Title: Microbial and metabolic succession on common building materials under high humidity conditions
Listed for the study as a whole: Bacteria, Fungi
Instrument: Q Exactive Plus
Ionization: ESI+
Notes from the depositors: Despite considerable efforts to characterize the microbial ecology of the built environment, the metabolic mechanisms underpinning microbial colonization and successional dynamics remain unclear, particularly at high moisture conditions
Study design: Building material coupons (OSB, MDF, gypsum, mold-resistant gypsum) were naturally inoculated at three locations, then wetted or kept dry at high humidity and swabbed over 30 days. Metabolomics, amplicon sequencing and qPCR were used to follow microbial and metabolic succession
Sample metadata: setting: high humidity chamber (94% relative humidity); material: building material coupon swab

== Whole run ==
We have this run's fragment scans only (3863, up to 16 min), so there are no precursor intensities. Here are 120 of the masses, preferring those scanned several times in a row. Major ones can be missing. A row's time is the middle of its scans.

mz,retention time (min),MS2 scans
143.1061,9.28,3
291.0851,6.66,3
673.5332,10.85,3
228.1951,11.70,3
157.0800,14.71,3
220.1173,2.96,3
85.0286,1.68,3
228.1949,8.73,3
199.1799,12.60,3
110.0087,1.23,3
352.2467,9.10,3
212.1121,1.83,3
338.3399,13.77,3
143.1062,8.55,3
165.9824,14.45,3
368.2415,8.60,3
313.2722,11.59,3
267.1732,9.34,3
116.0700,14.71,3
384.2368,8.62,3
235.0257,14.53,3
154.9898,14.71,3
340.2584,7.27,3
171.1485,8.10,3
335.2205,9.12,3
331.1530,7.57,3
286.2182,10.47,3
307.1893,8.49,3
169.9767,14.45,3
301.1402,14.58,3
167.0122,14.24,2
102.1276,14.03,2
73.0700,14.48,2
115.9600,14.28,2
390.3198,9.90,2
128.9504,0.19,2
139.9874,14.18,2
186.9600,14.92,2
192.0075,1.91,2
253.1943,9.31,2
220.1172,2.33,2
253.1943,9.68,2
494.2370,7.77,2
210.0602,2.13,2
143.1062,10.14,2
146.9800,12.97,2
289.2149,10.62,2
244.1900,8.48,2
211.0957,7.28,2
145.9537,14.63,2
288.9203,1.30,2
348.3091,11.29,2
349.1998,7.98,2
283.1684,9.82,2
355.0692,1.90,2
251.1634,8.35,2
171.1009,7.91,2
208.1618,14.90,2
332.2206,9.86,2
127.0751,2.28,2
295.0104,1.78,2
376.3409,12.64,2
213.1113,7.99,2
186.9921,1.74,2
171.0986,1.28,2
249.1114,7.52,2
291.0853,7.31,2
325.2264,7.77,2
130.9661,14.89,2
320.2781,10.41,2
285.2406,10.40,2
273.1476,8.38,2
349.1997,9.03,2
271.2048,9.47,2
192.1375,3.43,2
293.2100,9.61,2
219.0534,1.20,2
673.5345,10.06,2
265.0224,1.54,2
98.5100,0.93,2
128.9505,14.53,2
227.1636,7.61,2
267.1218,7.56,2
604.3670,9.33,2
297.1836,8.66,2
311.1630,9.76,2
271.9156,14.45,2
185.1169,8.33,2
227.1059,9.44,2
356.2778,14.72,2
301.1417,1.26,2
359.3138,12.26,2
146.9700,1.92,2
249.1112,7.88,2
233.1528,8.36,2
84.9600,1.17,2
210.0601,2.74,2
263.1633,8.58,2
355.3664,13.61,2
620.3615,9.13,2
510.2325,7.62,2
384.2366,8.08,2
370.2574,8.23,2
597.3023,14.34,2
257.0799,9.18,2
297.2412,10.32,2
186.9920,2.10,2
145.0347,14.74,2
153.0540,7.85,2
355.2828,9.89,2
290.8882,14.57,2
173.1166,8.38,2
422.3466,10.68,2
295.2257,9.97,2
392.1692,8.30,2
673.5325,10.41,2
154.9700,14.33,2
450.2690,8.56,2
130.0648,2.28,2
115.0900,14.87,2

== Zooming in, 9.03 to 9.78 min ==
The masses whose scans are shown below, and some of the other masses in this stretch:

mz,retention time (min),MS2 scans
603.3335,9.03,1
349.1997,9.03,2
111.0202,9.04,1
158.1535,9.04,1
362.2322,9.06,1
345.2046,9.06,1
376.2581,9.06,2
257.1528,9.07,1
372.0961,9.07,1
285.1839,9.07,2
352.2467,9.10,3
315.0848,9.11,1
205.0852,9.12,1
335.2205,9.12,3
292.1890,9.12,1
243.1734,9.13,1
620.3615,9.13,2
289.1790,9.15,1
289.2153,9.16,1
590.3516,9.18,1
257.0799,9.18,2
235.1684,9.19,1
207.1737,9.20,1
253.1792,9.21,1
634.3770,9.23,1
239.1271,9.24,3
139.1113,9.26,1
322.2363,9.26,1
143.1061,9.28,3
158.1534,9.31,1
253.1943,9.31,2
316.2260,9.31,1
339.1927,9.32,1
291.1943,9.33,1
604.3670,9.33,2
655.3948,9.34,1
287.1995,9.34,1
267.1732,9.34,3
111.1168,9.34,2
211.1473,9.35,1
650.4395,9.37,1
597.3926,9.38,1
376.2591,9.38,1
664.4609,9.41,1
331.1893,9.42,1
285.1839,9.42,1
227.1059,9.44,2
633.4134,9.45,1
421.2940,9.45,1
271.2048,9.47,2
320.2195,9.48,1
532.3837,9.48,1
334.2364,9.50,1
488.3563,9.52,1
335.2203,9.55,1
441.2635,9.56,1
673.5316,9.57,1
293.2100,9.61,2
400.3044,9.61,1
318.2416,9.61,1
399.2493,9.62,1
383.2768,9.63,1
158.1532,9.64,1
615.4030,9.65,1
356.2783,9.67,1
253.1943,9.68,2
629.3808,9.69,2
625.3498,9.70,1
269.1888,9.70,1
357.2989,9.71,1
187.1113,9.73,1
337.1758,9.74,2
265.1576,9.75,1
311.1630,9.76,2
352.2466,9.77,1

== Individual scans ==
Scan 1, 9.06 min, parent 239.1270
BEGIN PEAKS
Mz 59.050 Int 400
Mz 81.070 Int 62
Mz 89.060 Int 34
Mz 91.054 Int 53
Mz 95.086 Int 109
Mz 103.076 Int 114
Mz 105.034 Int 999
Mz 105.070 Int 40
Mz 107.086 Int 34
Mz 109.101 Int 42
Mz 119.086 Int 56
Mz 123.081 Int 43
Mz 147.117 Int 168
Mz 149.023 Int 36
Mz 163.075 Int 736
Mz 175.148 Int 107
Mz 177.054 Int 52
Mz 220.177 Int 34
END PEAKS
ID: Likely formula C13H18O4 ([M+H]+, ion C13H19O4+). Estimated probability 0.96.
Fragment ions:
- m/z 59.050 C3H7O+
- m/z 81.070 C6H9+
- m/z 91.054 C7H7+
- m/z 95.086 C7H11+
- m/z 103.076 C5H11O2+
- m/z 105.034 C7H5O+
- m/z 109.101 C8H13+
- m/z 119.086 C9H11+
- m/z 123.081 C8H11O+
- m/z 147.117 C11H15+ (C2H4O4 lost)
- m/z 163.075 C10H11O2+ (C3H8O2 lost)
- m/z 177.054 C10H9O3+
Ranked candidates for C13H18O4 [M+H]+:
- 2-[2-(2-methoxyethoxy)ethoxy]-1-phenylethanone, COCCOCCOCC(=O)c1ccccc1 (14%)
- 1-(2-hydroxypropoxy)propan-2-yl benzoate, CC(O)COCC(C)OC(=O)c1ccccc1 (9%)
- other (77%)

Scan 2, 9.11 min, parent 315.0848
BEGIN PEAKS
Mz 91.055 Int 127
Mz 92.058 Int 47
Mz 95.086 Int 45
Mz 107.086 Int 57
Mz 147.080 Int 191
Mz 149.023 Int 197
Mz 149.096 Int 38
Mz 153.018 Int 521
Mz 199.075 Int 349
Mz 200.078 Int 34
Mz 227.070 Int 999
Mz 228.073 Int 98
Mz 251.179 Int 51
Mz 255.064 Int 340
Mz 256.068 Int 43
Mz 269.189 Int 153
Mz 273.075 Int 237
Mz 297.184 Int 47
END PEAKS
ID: Likely CC(=O)OC1C(=O)c2c(O)cc(O)cc2OC1c1ccccc1 (C17H14O6, [M+H]+). Estimated probability 0.84.
Fragment ions:
- m/z 91.055 C7H7+ benzyl/tropylium
- m/z 147.080 C10H11O+
- m/z 149.023 C8H5O3+
- m/z 153.018 C7H5O4+
- m/z 199.075 C13H11O2+
- m/z 227.070 C14H11O3+ (C3H4O3 lost)
- m/z 255.064 C15H11O4+ (C2H4O2 lost)
- m/z 273.075 C15H13O5+ (C2H2O lost)
Ranked candidates for C17H14O6 [M+H]+:
- CC(=O)OC1C(=O)c2c(O)cc(O)cc2OC1c1ccccc1 (84%)
- other (16%)

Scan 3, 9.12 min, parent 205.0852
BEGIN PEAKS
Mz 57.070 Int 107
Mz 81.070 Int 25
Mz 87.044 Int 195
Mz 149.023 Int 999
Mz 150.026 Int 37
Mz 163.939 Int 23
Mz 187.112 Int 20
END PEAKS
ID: Composition C12H13O3+; not identified further. Estimated probability 1.00.
Fragment ions:
- m/z 57.070 C4H9+
- m/z 87.044 C4H7O2+
- m/z 149.023 C8H5O3+ (C4H8 lost)

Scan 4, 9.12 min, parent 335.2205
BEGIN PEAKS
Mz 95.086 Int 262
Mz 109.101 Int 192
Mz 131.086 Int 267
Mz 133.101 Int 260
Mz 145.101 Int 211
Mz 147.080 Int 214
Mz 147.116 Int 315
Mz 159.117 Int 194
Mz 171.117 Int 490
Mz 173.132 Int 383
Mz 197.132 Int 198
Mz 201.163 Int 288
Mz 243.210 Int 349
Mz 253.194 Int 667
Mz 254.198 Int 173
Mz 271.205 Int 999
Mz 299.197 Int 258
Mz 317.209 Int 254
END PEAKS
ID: Likely formula C20H30O4 ([M+H]+, ion C20H31O4+). Estimated probability 0.83.
Fragment ions:
- m/z 95.086 C7H11+
- m/z 109.101 C8H13+
- m/z 131.086 C10H11+
- m/z 133.101 C10H13+
- m/z 145.101 C11H13+
- m/z 147.080 C10H11O+
- m/z 147.116 C11H15+
- m/z 159.117 C12H15+
- m/z 171.117 C13H15+
- m/z 173.132 C13H17+
- m/z 201.163 C15H21+
- m/z 243.210 C18H27+ (C2H4O4 lost)
- m/z 253.194 C19H25+
- m/z 271.205 C19H27O+ (CH2O2 + H2O lost)

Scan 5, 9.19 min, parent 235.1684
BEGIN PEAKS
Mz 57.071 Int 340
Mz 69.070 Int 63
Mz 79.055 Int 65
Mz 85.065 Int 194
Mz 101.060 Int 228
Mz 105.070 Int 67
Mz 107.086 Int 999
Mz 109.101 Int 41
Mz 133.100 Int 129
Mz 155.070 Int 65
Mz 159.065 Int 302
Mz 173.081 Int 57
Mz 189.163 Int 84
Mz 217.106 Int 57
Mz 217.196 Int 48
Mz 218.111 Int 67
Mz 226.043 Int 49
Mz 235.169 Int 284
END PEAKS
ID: Composition C15H23O2+; not identified further. Estimated probability 1.00.
Fragment ions:
- m/z 57.071 C4H9+
- m/z 69.070 C5H9+
- m/z 79.055 C6H7+
- m/z 85.065 C5H9O+
- m/z 101.060 C5H9O2+
- m/z 105.070 C8H9+
- m/z 107.086 C8H11+
- m/z 109.101 C8H13+
- m/z 133.100 C10H13+
- m/z 189.163 C14H21+ (CH2O2 lost)
- m/z 235.169 C15H23O2+ (precursor)
Ranked candidates for C15H22O2 [M+H]+:
- Deca-4,6-diyn-1-yl 3-methylbutanoate, CCCC#CC#CCCCOC(=O)CC(C)C (8%)
- 8-tricyclo[5.2.1.02,6]dec-2(6)-enyl 2-methylbutanoate, CCC(C)C(=O)OC1CC2CC1C1=C2CCC1 (7%)
- other (85%)

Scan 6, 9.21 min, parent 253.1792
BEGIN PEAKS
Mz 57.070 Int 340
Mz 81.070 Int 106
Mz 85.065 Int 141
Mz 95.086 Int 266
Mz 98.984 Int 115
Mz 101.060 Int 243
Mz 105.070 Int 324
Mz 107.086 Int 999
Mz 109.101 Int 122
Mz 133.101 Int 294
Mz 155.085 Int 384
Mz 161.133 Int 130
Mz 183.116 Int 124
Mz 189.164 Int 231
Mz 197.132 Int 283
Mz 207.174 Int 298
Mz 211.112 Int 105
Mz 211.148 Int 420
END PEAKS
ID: Likely formula C15H24O3 ([M+H]+, ion C15H25O3+). Estimated probability 0.86.
Fragment ions:
- m/z 57.070 C4H9+
- m/z 81.070 C6H9+
- m/z 85.065 C5H9O+
- m/z 95.086 C7H11+
- m/z 101.060 C5H9O2+
- m/z 105.070 C8H9+
- m/z 107.086 C8H11+
- m/z 109.101 C8H13+
- m/z 133.101 C10H13+
- m/z 155.085 C12H11+
- m/z 161.133 C12H17+ (C3H8O3 lost)
- m/z 183.116 C14H15+
- m/z 189.164 C14H21+ (CH2O2 + H2O lost)
- m/z 207.174 C14H23O+ (CH2O2 lost)

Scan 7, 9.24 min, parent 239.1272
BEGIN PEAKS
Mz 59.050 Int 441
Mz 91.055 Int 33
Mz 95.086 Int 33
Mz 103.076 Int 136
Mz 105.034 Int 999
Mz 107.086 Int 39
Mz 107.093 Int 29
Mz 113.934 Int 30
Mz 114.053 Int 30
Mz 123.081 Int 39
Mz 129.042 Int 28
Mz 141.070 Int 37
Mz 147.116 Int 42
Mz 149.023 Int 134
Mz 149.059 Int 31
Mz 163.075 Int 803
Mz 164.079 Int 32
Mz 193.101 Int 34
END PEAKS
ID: Likely formula C13H18O4 ([M+H]+, ion C13H19O4+). Estimated probability 0.98.
Fragment ions:
- m/z 59.050 C3H7O+
- m/z 103.076 C5H11O2+
- m/z 105.034 C7H5O+
- m/z 147.116 C11H15+ (C2H4O4 lost)
- m/z 163.075 C10H11O2+ (C3H8O2 lost)
Ranked candidates for C13H18O4 [M+H]+:
- 2-[2-(2-methoxyethoxy)ethoxy]-1-phenylethanone, COCCOCCOCC(=O)c1ccccc1 (14%)
- 1-(2-hydroxypropoxy)propan-2-yl benzoate, CC(O)COCC(C)OC(=O)c1ccccc1 (9%)
- other (77%)

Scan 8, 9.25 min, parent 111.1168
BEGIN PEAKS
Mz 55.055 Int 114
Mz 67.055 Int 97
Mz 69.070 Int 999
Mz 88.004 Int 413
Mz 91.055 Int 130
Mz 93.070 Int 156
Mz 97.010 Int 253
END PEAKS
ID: Composition C8H15+; not identified further. May be an in-source fragment. Estimated probability 1.00.
Fragment ions:
- m/z 55.055 C4H7+ (C4H8 lost)
- m/z 67.055 C5H7+ (C3H8 lost)
- m/z 69.070 C5H9+ (C3H6 lost)

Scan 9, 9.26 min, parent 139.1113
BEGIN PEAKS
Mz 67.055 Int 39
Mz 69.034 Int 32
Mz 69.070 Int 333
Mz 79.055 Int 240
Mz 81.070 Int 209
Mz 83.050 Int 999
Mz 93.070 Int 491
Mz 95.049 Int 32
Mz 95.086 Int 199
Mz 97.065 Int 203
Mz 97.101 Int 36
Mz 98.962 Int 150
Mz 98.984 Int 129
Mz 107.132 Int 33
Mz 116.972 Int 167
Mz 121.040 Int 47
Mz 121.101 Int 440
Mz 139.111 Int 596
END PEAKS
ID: Composition C9H15O+; not identified further. Estimated probability 1.00.
Fragment ions:
- m/z 69.070 C5H9+ (C4H6O lost)
- m/z 79.055 C6H7+ (C3H8O lost)
- m/z 81.070 C6H9+ (C3H6O lost)
- m/z 83.050 C5H7O+ (C4H8 lost)
- m/z 93.070 C7H9+ (C2H6O lost)
- m/z 95.086 C7H11+ (C2H4O lost)
- m/z 97.065 C6H9O+ (C3H6 lost)
- m/z 121.101 C9H13+ (H2O lost)
- m/z 139.111 C9H15O+ (precursor)

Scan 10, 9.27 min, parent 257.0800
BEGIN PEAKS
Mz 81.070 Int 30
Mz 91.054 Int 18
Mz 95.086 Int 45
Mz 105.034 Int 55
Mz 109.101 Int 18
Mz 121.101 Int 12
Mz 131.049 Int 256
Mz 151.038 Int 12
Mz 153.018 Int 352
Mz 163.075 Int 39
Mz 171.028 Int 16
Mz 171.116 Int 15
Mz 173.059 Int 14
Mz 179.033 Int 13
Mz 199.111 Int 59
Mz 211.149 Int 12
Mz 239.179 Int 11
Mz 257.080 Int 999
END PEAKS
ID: [M+H]+ of C15H12O4. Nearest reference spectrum Pinocembrin, O=C1CC(c2ccccc2)Oc2cc(O)cc(O)c21; the fit is partial, so an isomer is as likely.
Fragment ions:
- m/z 131.049 C9H7O+
- m/z 151.038 C8H7O3+
- m/z 153.018 C7H5O4+
- m/z 173.059 C11H9O2+ (C4H4O2 lost)
- m/z 179.033 C9H7O4+ (C6H6 lost)
- m/z 257.080 C15H13O4+ (precursor)

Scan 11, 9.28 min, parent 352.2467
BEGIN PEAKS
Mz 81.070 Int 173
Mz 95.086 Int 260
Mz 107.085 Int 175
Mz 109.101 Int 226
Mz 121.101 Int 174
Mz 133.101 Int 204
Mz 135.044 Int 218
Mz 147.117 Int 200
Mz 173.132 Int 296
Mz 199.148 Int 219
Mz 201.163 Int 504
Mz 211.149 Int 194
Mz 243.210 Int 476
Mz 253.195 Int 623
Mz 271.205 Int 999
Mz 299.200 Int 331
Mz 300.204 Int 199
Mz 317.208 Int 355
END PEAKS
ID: Elutes with scan 4, and together they fit one molecule, C20H30O4, as [M+H]+ there and [M+NH4]+ here. So this ion is probably C20H34NO4+.
Fragment ions:
- m/z 81.070 C6H9+
- m/z 95.086 C7H11+
- m/z 107.085 C8H11+
- m/z 109.101 C8H13+
- m/z 121.101 C9H13+
- m/z 133.101 C10H13+
- m/z 135.044 C8H7O2+
- m/z 147.117 C11H15+
- m/z 173.132 C13H17+
- m/z 201.163 C15H21+
- m/z 243.210 C18H27+
- m/z 253.195 C19H25+
- m/z 271.205 C19H27O+
- m/z 299.200 C20H27O2+ (2 H2O + NH3 lost)
Ranked candidates for C20H30O4 [M+NH4]+:
- CC12CCC3(C1)C(=O)CC1C(C)(C(=O)O)CCCC1(C)C3C(O)C2 (6%)
- CC12CCOC1C1C(=O)CC3C(C)(C(=O)O)CCCC3(C)C1CC2 (5%)
- other (89%)

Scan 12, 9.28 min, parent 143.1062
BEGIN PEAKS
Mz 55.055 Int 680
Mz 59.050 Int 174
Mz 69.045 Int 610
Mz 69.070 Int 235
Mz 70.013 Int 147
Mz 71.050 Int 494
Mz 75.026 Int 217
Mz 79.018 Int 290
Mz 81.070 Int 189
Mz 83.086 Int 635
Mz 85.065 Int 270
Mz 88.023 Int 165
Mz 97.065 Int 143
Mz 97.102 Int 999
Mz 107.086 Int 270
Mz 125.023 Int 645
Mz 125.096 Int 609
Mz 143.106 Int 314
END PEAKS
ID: Likely formula C8H14O2 ([M+H]+, ion C8H15O2+). Estimated probability 0.93.
Fragment ions:
- m/z 55.055 C4H7+ (C4H8O2 lost)
- m/z 59.050 C3H7O+ (C5H8O lost)
- m/z 69.070 C5H9+ (C3H6O2 lost)
- m/z 71.050 C4H7O+ (C4H8O lost)
- m/z 81.070 C6H9+ (C2H6O2 lost)
- m/z 83.086 C6H11+ (C2H4O2 lost)
- m/z 85.065 C5H9O+ (C3H6O lost)
- m/z 97.065 C6H9O+ (C2H6O lost)
- m/z 97.102 C7H13+ (CH2O2 lost)
- m/z 107.086 C8H11+ (2 H2O lost)
- m/z 125.096 C8H13O+ (H2O lost)
- m/z 143.106 C8H15O2+ (precursor)
Ranked candidates for C8H14O2 [M+H]+:
- Cyclohexyl acetate, CC(=O)OC1CCCCC1 (24%)
- hex-2-enyl acetate, CCCC=CCOC(C)=O (8%)
- Cyclohexylacetic acid, O=C(O)CC1CCCCC1 (7%)
- CCCC1CCCC(=O)O1 (5%)
- gamma-Octanolactone, CCCCC1CCC(=O)O1 (4%)
- other (52%)

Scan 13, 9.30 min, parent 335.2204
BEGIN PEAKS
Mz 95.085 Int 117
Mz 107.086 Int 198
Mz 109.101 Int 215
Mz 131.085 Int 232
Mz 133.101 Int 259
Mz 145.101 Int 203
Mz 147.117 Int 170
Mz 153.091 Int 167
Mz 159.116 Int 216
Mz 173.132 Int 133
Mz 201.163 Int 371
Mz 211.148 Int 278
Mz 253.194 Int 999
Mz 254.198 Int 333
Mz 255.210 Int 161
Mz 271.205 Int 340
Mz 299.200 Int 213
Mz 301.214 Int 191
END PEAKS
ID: Composition C20H31O4+; not identified further. Estimated probability 1.00.
Fragment ions:
- m/z 95.085 C7H11+
- m/z 107.086 C8H11+
- m/z 109.101 C8H13+
- m/z 131.085 C10H11+
- m/z 133.101 C10H13+
- m/z 145.101 C11H13+
- m/z 147.117 C11H15+
- m/z 153.091 C9H13O2+
- m/z 159.116 C12H15+
- m/z 173.132 C13H17+
- m/z 201.163 C15H21+
- m/z 253.194 C19H25+
- m/z 255.210 C19H27+ (CH4O4 lost)
- m/z 271.205 C19H27O+ (CH2O2 + H2O lost)
- m/z 299.200 C20H27O2+ (2 H2O lost)

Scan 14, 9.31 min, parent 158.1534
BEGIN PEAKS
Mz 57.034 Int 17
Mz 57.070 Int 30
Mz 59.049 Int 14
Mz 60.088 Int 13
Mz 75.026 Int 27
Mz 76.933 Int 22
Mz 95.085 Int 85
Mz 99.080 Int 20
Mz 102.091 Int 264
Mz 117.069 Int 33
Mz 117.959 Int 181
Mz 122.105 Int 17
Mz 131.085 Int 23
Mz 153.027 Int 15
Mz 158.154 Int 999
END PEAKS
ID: Likely formula C9H19NO ([M+H]+, ion C9H20NO+). Estimated probability 0.91.
Fragment ions:
- m/z 57.034 C3H5O+
- m/z 57.070 C4H9+
- m/z 59.049 C3H7O+ (C6H13N lost)
- m/z 95.085 C7H11+
- m/z 99.080 C6H11O+ (C3H9N lost)
- m/z 102.091 C5H12NO+ (C4H8 lost)
- m/z 158.154 C9H20NO+ (precursor)
Ranked candidates for C9H19NO [M+H]+:
- 3-(tert-butylamino)pentan-2-one, CCC(NC(C)(C)C)C(C)=O (6%)
- N-methyl-3-[(2-methylpropan-2-yl)oxy]but-3-en-1-amine, C=C(CCNC)OC(C)(C)C (5%)
- 4-butan-2-yloxypent-4-en-2-amine, C=C(CC(C)N)OC(C)CC (4%)
- N-tert-butyl-2,2-dimethylpropanamide, CC(C)(C)NC(=O)C(C)(C)C (3%)
- other (82%)

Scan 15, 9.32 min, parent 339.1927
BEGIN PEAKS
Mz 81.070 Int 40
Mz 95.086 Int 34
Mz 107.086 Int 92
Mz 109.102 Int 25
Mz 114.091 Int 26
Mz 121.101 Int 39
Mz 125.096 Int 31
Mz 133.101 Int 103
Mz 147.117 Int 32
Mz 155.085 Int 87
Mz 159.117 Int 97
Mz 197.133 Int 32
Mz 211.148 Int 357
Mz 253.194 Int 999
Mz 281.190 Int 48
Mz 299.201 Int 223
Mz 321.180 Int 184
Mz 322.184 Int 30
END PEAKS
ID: Tentative composition C20H28NaO3+. Estimated probability 0.70.
Fragment ions:
- m/z 107.086 C8H11+
- m/z 133.101 C10H13+
- m/z 155.085 C12H11+
- m/z 159.117 C12H15+
- m/z 211.148 C16H19+
- m/z 253.194 C19H25+ (CH3NaO3 lost)
- m/z 281.190 C20H25O+
- m/z 299.201 C20H27O2+ (HNaO lost)
Ranked candidates for C20H28O3 [M+Na]+:
- CC(C)c1ccc2c(c1)C(O)CC1C(C)(C(=O)O)CCCC21C (11%)
- other (89%)

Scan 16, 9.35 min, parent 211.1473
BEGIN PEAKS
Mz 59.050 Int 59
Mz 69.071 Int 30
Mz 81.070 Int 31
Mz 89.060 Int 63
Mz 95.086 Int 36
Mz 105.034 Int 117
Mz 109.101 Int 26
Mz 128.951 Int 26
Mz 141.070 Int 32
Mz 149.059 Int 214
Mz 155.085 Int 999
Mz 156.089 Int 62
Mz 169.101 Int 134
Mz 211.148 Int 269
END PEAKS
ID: Tentative composition C16H19+. Estimated probability 0.51.
Fragment ions:
- m/z 155.085 C12H11+ (C4H8 lost)
- m/z 169.101 C13H13+ (C3H6 lost)
- m/z 211.148 C16H19+ (precursor)

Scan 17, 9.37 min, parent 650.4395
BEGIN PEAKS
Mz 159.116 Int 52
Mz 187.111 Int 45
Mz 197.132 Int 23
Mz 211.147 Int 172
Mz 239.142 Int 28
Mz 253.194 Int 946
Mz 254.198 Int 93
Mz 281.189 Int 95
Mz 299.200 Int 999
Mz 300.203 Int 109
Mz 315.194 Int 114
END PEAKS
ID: Likely formula C40H56O6 ([M+NH4]+, ion C40H60NO6+). Estimated probability 0.76.
Fragment ions:
- m/z 159.116 C12H15+
- m/z 187.111 C13H15O+
- m/z 211.147 C16H19+
- m/z 253.194 C19H25+
- m/z 281.189 C20H25O+
- m/z 299.200 C20H27O2+
- m/z 315.194 C20H27O3+

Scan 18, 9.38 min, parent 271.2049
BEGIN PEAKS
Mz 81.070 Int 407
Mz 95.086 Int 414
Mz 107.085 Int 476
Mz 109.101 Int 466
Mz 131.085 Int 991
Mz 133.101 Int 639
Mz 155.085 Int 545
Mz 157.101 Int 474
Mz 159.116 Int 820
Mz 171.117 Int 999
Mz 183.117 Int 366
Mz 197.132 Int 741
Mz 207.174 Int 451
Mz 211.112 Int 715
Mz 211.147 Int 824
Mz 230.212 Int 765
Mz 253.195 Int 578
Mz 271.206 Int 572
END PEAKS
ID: Composition C19H27O+; not identified further. Estimated probability 1.00. Likely class: Prenol lipids.
Fragment ions:
- m/z 81.070 C6H9+
- m/z 95.086 C7H11+
- m/z 107.085 C8H11+
- m/z 109.101 C8H13+
- m/z 131.085 C10H11+
- m/z 133.101 C10H13+
- m/z 155.085 C12H11+
- m/z 157.101 C12H13+
- m/z 159.116 C12H15+
- m/z 171.117 C13H15+
- m/z 183.117 C14H15+ (C5H12O lost)
- m/z 197.132 C15H17+ (C4H10O lost)
- m/z 207.174 C14H23O+ (C5H4 lost)
- m/z 211.147 C16H19+ (C3H8O lost)
- m/z 253.195 C19H25+ (H2O lost)
- m/z 271.206 C19H27O+ (precursor)

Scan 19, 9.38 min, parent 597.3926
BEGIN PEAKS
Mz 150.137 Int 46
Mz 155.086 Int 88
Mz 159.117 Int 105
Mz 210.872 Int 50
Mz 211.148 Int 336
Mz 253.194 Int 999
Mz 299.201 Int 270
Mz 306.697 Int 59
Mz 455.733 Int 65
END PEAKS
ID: Elutes with scan 17, and the two masses fit one molecule, C40H56O6, as [M+NH4]+ there and [M+H-2H2O]+ here. That would make the ion C40H53O4+.
Fragment ions:
- m/z 155.086 C12H11+
- m/z 159.117 C12H15+
- m/z 211.148 C16H19+
- m/z 253.194 C19H25+
- m/z 299.201 C20H27O2+
Ranked candidates for C20H26O2 [2M+H]+:
- CC(C)c1ccc2c(c1)CC1OC(=O)C3(C)CCCC2(C)C13 (13%)
- CC(C)c1ccc2c(c1)CCC1C3(C)CCCC21C(=O)OC3 (in silico) (5%)
- other (82%)

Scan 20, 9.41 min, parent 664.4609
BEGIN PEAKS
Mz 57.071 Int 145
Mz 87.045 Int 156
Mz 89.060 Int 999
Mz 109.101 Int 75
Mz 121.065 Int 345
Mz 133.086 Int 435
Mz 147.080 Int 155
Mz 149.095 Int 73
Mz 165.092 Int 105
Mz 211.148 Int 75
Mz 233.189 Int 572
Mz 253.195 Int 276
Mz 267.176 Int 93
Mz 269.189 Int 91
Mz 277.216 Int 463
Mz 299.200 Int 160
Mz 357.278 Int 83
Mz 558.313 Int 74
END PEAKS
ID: Tentatively Oxtoxynol-10, CC(C)(C)CC(C)(C)c1ccc(OCCOCCOCCOCCOCCOCCOCCOCCOCCOCCO)cc1 (C34H62O11, [M+NH4]+). Estimated probability 0.51.
Fragment ions:
- m/z 57.071 C4H9+
- m/z 87.045 C4H7O2+
- m/z 89.060 C4H9O2+
- m/z 109.101 C8H13+
- m/z 121.065 C8H9O+
- m/z 133.086 C6H13O3+
- m/z 147.080 C10H11O+
- m/z 149.095 C10H13O+
- m/z 165.092 C10H13O2+
- m/z 211.148 C16H19+
- m/z 233.189 C16H25O+
- m/z 253.195 C19H25+
- m/z 269.189 C19H25O+
- m/z 277.216 C18H29O2+
- m/z 299.200 C20H27O2+
- m/z 357.278 C24H37O2+
Ranked candidates for C34H62O11 [M+NH4]+:
- Oxtoxynol-10, CC(C)(C)CC(C)(C)c1ccc(OCCOCCOCCOCCOCCOCCOCCOCCOCCOCCO)cc1 (51%)
- CCCCCCCCc1ccc(OCCOCCOCCOCCOCCOCCOCCOCCOCCOCCO)cc1 (7%)
- other (42%)

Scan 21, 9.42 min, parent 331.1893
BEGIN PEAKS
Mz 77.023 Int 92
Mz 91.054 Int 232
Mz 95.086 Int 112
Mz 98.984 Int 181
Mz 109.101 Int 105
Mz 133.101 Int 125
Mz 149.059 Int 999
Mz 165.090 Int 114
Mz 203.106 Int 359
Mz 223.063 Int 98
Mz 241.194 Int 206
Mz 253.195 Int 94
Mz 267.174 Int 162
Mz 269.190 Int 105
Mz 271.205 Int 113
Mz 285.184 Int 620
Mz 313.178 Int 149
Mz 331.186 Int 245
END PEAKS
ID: Composition C20H27O4+; not identified further. Estimated probability 1.00.
Fragment ions:
- m/z 77.023 C2H5O3+
- m/z 91.054 C7H7+
- m/z 95.086 C7H11+
- m/z 109.101 C8H13+
- m/z 133.101 C10H13+
- m/z 149.059 C9H9O2+
- m/z 165.090 C10H13O2+
- m/z 203.106 C13H15O2+
- m/z 241.194 C18H25+ (C2H2O4 lost)
- m/z 253.195 C19H25+ (CH2O4 lost)
- m/z 267.174 C19H23O+ (CH2O2 + H2O lost)
- m/z 269.190 C19H25O+ (CH2O3 lost)
- m/z 285.184 C19H25O2+ (CH2O2 lost)
- m/z 313.178 C20H25O3+ (H2O lost)

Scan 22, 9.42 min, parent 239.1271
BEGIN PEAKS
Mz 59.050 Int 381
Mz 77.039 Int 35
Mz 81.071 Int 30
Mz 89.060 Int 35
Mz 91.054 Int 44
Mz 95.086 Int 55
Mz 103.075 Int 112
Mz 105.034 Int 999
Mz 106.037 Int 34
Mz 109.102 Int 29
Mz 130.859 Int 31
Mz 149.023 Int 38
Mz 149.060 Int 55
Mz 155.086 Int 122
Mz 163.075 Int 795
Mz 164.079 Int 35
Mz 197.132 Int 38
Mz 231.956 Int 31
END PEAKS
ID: Likely formula C13H18O4 ([M+H]+, ion C13H19O4+). Estimated probability 0.98.
Fragment ions:
- m/z 59.050 C3H7O+
- m/z 91.054 C7H7+
- m/z 95.086 C7H11+
- m/z 103.075 C5H11O2+
- m/z 105.034 C7H5O+
- m/z 149.060 C9H9O2+ (C4H10O2 lost)
- m/z 155.086 C12H11+
- m/z 163.075 C10H11O2+ (C3H8O2 lost)
Ranked candidates for C13H18O4 [M+H]+:
- 2-[2-(2-methoxyethoxy)ethoxy]-1-phenylethanone, COCCOCCOCC(=O)c1ccccc1 (14%)
- 1-(2-hydroxypropoxy)propan-2-yl benzoate, CC(O)COCC(C)OC(=O)c1ccccc1 (9%)
- other (77%)

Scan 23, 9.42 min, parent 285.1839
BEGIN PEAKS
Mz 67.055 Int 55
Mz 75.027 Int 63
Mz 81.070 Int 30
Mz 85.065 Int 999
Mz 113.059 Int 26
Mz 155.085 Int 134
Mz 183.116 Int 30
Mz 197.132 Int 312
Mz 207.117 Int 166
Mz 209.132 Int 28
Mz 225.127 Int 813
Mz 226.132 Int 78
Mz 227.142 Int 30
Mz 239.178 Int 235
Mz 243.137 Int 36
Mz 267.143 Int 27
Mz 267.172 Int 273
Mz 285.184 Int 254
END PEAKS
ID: Composition C19H25O2+; not identified further. Estimated probability 1.00.
Fragment ions:
- m/z 67.055 C5H7+
- m/z 85.065 C5H9O+
- m/z 155.085 C12H11+
- m/z 197.132 C15H17+ (C4H8O2 lost)
- m/z 207.117 C16H15+
- m/z 225.127 C16H17O+ (C3H8O lost)
- m/z 239.178 C18H23+ (CH2O2 lost)
- m/z 285.184 C19H25O2+ (precursor)

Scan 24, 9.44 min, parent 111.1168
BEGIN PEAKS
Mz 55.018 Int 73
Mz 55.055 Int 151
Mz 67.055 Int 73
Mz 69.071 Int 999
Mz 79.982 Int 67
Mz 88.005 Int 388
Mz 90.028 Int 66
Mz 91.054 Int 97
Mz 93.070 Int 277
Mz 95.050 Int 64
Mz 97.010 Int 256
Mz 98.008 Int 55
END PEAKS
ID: Composition C8H15+; not identified further. May be an in-source fragment. Estimated probability 1.00.
Fragment ions:
- m/z 55.055 C4H7+ (C4H8 lost)
- m/z 67.055 C5H7+ (C3H8 lost)
- m/z 69.071 C5H9+ (C3H6 lost)

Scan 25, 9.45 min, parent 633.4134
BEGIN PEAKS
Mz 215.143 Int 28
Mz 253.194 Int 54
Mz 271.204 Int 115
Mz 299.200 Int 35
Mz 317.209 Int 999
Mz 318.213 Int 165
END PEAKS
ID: Tentative composition C40H57O6+. Estimated probability 0.57.
Fragment ions:
- m/z 253.194 C19H25+
- m/z 271.204 C19H27O+
- m/z 317.209 C20H29O3+

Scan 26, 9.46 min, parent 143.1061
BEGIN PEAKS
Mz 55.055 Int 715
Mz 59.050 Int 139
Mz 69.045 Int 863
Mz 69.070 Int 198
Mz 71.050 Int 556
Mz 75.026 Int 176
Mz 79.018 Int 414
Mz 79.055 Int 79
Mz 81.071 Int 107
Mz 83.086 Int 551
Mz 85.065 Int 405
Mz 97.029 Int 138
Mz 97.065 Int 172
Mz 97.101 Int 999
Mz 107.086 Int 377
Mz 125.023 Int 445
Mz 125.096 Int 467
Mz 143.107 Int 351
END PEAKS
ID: Likely formula C8H14O2 ([M+H]+, ion C8H15O2+). Estimated probability 0.96.
Fragment ions:
- m/z 55.055 C4H7+ (C4H8O2 lost)
- m/z 59.050 C3H7O+ (C5H8O lost)
- m/z 69.070 C5H9+ (C3H6O2 lost)
- m/z 71.050 C4H7O+ (C4H8O lost)
- m/z 79.055 C6H7+
- m/z 81.071 C6H9+ (C2H6O2 lost)
- m/z 83.086 C6H11+ (C2H4O2 lost)
- m/z 85.065 C5H9O+ (C3H6O lost)
- m/z 97.065 C6H9O+ (C2H6O lost)
- m/z 97.101 C7H13+ (CH2O2 lost)
- m/z 107.086 C8H11+ (2 H2O lost)
- m/z 125.096 C8H13O+ (H2O lost)
- m/z 143.107 C8H15O2+ (precursor)
Ranked candidates for C8H14O2 [M+H]+:
- CCCC1CCCC(=O)O1 (15%)
- Cyclohexyl acetate, CC(=O)OC1CCCCC1 (7%)
- hex-2-enyl acetate, CCCC=CCOC(C)=O (3%)
- other (75%)

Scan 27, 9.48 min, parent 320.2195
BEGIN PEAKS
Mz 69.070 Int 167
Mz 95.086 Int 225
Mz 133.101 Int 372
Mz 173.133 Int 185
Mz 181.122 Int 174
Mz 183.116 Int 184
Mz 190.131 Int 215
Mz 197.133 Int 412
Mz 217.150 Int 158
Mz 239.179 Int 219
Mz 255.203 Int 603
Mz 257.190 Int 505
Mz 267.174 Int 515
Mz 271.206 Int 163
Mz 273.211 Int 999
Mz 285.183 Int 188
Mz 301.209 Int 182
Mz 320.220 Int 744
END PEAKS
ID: Mass differences fit H2O + NH3 to 285.183. Low-mass fragments fit 95.086 C7H11+, 69.070 C5H9+.

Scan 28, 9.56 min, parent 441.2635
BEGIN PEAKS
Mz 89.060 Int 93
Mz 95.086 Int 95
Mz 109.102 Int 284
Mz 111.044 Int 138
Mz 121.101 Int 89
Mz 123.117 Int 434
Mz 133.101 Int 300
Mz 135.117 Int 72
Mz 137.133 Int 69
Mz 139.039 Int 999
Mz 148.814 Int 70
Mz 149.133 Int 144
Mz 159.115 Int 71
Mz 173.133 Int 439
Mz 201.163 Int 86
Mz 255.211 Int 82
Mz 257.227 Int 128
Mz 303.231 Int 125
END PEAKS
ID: Likely formula C27H36O5 ([M+H]+, ion C27H37O5+). Estimated probability 0.86.
Fragment ions:
- m/z 95.086 C7H11+
- m/z 109.102 C8H13+
- m/z 111.044 C6H7O2+
- m/z 121.101 C9H13+
- m/z 123.117 C9H15+
- m/z 133.101 C10H13+
- m/z 135.117 C10H15+
- m/z 137.133 C10H17+
- m/z 139.039 C7H7O3+
- m/z 149.133 C11H17+
- m/z 173.133 C13H17+
- m/z 201.163 C15H21+
- m/z 255.211 C19H27+
- m/z 257.227 C19H29+
- m/z 303.231 C20H31O2+

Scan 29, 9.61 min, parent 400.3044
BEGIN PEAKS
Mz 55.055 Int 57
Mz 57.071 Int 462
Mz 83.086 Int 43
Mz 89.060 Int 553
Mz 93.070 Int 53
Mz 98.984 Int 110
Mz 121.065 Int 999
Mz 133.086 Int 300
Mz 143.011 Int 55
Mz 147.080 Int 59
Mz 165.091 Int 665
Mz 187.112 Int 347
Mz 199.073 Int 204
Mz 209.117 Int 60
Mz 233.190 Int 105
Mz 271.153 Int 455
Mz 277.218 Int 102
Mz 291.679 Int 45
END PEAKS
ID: Likely Triton X-45(n=4), CC(C)(C)CC(C)(C)c1ccc(OCCOCCOCCOCCO)cc1 (C22H38O5, [M+NH4]+). Estimated probability 0.77.
Fragment ions:
- m/z 55.055 C4H7+
- m/z 57.071 C4H9+
- m/z 83.086 C6H11+
- m/z 93.070 C7H9+
- m/z 121.065 C8H9O+
- m/z 147.080 C10H11O+
- m/z 165.091 C10H13O2+
- m/z 187.112 C13H15O+
- m/z 209.117 C12H17O3+
- m/z 271.153 C14H23O5+
Ranked candidates for C22H38O5 [M+NH4]+:
- Triton X-45(n=4), CC(C)(C)CC(C)(C)c1ccc(OCCOCCOCCOCCO)cc1 (77%)
- other (23%)

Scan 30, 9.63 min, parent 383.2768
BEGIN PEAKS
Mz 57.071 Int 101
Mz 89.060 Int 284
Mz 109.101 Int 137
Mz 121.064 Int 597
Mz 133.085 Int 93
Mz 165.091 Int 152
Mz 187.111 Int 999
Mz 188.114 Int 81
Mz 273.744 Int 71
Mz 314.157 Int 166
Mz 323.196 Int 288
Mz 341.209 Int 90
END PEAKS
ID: Appears at about the same time as scan 29, and the two masses fit one molecule, C22H38O5, as [M+NH4]+ there and [M+H]+ here. Tentatively Triton X-45(n=4), CC(C)(C)CC(C)(C)c1ccc(OCCOCCOCCOCCO)cc1 (C22H38O5, [M+H]+). This scan alone may not settle the call. Estimated probability 0.62.
Fragment ions:
- m/z 57.071 C4H9+
- m/z 109.101 C8H13+
- m/z 121.064 C8H9O+
- m/z 165.091 C10H13O2+
- m/z 187.111 C13H15O+
Ranked candidates for C22H38O5 [M+H]+:
- Triton X-45(n=4), CC(C)(C)CC(C)(C)c1ccc(OCCOCCOCCOCCO)cc1 (62%)
- other (38%)

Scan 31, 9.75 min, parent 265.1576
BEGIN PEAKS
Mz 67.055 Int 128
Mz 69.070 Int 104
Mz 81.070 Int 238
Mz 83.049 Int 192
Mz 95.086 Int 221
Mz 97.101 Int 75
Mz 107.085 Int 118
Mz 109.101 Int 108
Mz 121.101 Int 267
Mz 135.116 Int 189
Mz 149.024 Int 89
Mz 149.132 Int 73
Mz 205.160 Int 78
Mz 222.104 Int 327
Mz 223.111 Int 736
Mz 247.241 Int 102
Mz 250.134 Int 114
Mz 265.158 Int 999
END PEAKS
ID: Tentative composition C19H21O+. Estimated probability 0.80.
Fragment ions:
- m/z 67.055 C5H7+
- m/z 69.070 C5H9+
- m/z 81.070 C6H9+
- m/z 83.049 C5H7O+
- m/z 95.086 C7H11+
- m/z 97.101 C7H13+
- m/z 107.085 C8H11+
- m/z 109.101 C8H13+
- m/z 121.101 C9H13+
- m/z 135.116 C10H15+
- m/z 149.132 C11H17+
- m/z 222.104 C16H14O+•
- m/z 223.111 C16H15O+ (C3H6 lost)
- m/z 265.158 C19H21O+ (precursor)

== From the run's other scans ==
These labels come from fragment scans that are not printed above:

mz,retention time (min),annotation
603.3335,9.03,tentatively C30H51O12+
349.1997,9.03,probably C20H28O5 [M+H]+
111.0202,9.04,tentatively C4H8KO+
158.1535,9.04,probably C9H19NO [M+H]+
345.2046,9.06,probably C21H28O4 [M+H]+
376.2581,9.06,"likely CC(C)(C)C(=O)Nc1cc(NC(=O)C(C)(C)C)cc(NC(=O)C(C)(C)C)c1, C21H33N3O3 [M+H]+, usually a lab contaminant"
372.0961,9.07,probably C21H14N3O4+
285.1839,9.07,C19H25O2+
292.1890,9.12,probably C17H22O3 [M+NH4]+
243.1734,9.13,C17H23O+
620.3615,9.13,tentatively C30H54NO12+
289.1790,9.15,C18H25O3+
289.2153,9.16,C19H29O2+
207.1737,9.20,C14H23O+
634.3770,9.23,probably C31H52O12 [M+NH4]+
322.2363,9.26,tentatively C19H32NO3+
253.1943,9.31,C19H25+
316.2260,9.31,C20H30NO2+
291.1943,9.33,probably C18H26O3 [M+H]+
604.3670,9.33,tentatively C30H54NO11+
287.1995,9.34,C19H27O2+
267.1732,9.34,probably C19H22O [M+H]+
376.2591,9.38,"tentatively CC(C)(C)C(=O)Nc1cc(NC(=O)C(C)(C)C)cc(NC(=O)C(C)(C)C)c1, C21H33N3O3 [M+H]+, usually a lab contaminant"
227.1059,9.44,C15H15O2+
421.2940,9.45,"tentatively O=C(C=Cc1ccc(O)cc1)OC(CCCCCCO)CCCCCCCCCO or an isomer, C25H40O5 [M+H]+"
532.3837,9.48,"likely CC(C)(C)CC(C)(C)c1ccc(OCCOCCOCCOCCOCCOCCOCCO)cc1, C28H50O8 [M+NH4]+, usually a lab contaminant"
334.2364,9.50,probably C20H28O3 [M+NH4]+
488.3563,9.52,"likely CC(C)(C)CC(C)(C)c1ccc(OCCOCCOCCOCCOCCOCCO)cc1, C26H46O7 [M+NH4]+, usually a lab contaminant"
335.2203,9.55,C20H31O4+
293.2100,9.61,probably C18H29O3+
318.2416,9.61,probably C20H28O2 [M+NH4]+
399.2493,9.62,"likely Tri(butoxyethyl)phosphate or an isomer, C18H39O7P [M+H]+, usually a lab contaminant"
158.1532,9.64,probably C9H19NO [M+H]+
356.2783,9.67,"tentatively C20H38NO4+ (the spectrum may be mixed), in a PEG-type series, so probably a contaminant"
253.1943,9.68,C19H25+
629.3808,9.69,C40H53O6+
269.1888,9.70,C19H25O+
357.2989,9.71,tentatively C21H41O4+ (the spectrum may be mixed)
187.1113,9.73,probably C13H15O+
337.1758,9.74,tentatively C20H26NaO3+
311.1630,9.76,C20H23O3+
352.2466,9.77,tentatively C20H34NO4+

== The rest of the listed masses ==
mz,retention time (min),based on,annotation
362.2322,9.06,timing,probably [M+NH4]+ of the molecule that gives 345.2046 (C21H28O4)
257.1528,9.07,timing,probably [M+H-H2O]+ of the molecule that gives 292.1890 (C17H22O3)
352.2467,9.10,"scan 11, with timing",probably [M+NH4]+ of the molecule that gives 335.2205 (C20H30O4)
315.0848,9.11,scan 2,"likely CC(=O)OC1C(=O)c2c(O)cc(O)cc2OC1c1ccccc1, C17H14O6 [M+H]+"
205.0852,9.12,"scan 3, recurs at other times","C12H13O3+ (perhaps background, or a peak's tail)"
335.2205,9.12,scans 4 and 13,probably C20H30O4 [M+H]+
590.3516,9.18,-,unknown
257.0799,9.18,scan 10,"tentatively Pinocembrin or an isomer, C15H12O4 [M+H]+"
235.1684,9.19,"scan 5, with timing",probably [M+H-H2O]+ of the molecule that gives 253.1792 (C15H24O3)
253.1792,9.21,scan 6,probably C15H24O3 [M+H]+
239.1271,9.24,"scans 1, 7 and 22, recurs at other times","probably C13H18O4 [M+H]+ (perhaps background, or a peak's tail)"
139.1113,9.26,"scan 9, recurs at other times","C9H15O+ (perhaps background, or a peak's tail)"
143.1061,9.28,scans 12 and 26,probably C8H14O2 [M+H]+
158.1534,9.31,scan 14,probably C9H19NO [M+H]+
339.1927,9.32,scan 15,tentatively C20H28NaO3+
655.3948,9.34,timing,probably [M+Na]+ of the molecule that gives 650.4395 (C40H56O6)
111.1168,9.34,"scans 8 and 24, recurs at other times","C8H15+ (perhaps background, or a peak's tail)"
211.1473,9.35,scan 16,tentatively C16H19+
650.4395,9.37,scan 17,probably C40H56O6 [M+NH4]+
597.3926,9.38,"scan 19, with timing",probably [M+H-2H2O]+ of the molecule that gives 650.4395 (C40H56O6)
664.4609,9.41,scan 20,"tentatively Oxtoxynol-10, C34H62O11 [M+NH4]+, usually a lab contaminant"
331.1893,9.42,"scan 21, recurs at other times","C20H27O4+ (perhaps background, or a peak's tail)"
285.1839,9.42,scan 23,C19H25O2+
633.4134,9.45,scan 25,tentatively C40H57O6+
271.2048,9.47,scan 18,C19H27O+
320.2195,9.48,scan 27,unknown
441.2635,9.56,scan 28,probably C27H36O5 [M+H]+
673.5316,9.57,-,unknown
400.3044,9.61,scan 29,"likely Triton X-45(n=4), C22H38O5 [M+NH4]+, usually a lab contaminant"
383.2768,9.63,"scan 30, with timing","probably [M+H]+ of the molecule that gives 400.3044 (likely Triton X-45(n=4)), usually a lab contaminant"
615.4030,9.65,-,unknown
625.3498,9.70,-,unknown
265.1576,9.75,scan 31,tentatively C19H21O+

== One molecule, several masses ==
- At 9.06 min, 2 masses probably come from one molecule, C21H28O4: 345.2046 [M+H]+ and 362.2322 [M+NH4]+.
- At 9.12 min, 2 masses probably come from one molecule, C20H30O4: 335.2205 [M+H]+ and 352.2467 [M+NH4]+.
- At 9.12 min, 2 masses probably come from one molecule, C17H22O3: 292.1890 [M+NH4]+ and 257.1528 [M+H-H2O]+.
- At 9.21 min, 2 masses probably come from one molecule, C15H24O3: 253.1792 [M+H]+ and 235.1684 [M+H-H2O]+.
- At 9.37 min, 3 masses probably come from one molecule, C40H56O6: 650.4395 [M+NH4]+, 655.3948 [M+Na]+ and 597.3926 [M+H-2H2O]+.
- At 9.61 min, 2 masses probably come from one molecule, likely Triton X-45(n=4) (C22H38O5), usually a lab contaminant: 400.3044 [M+NH4]+ and 383.2768 [M+H]+.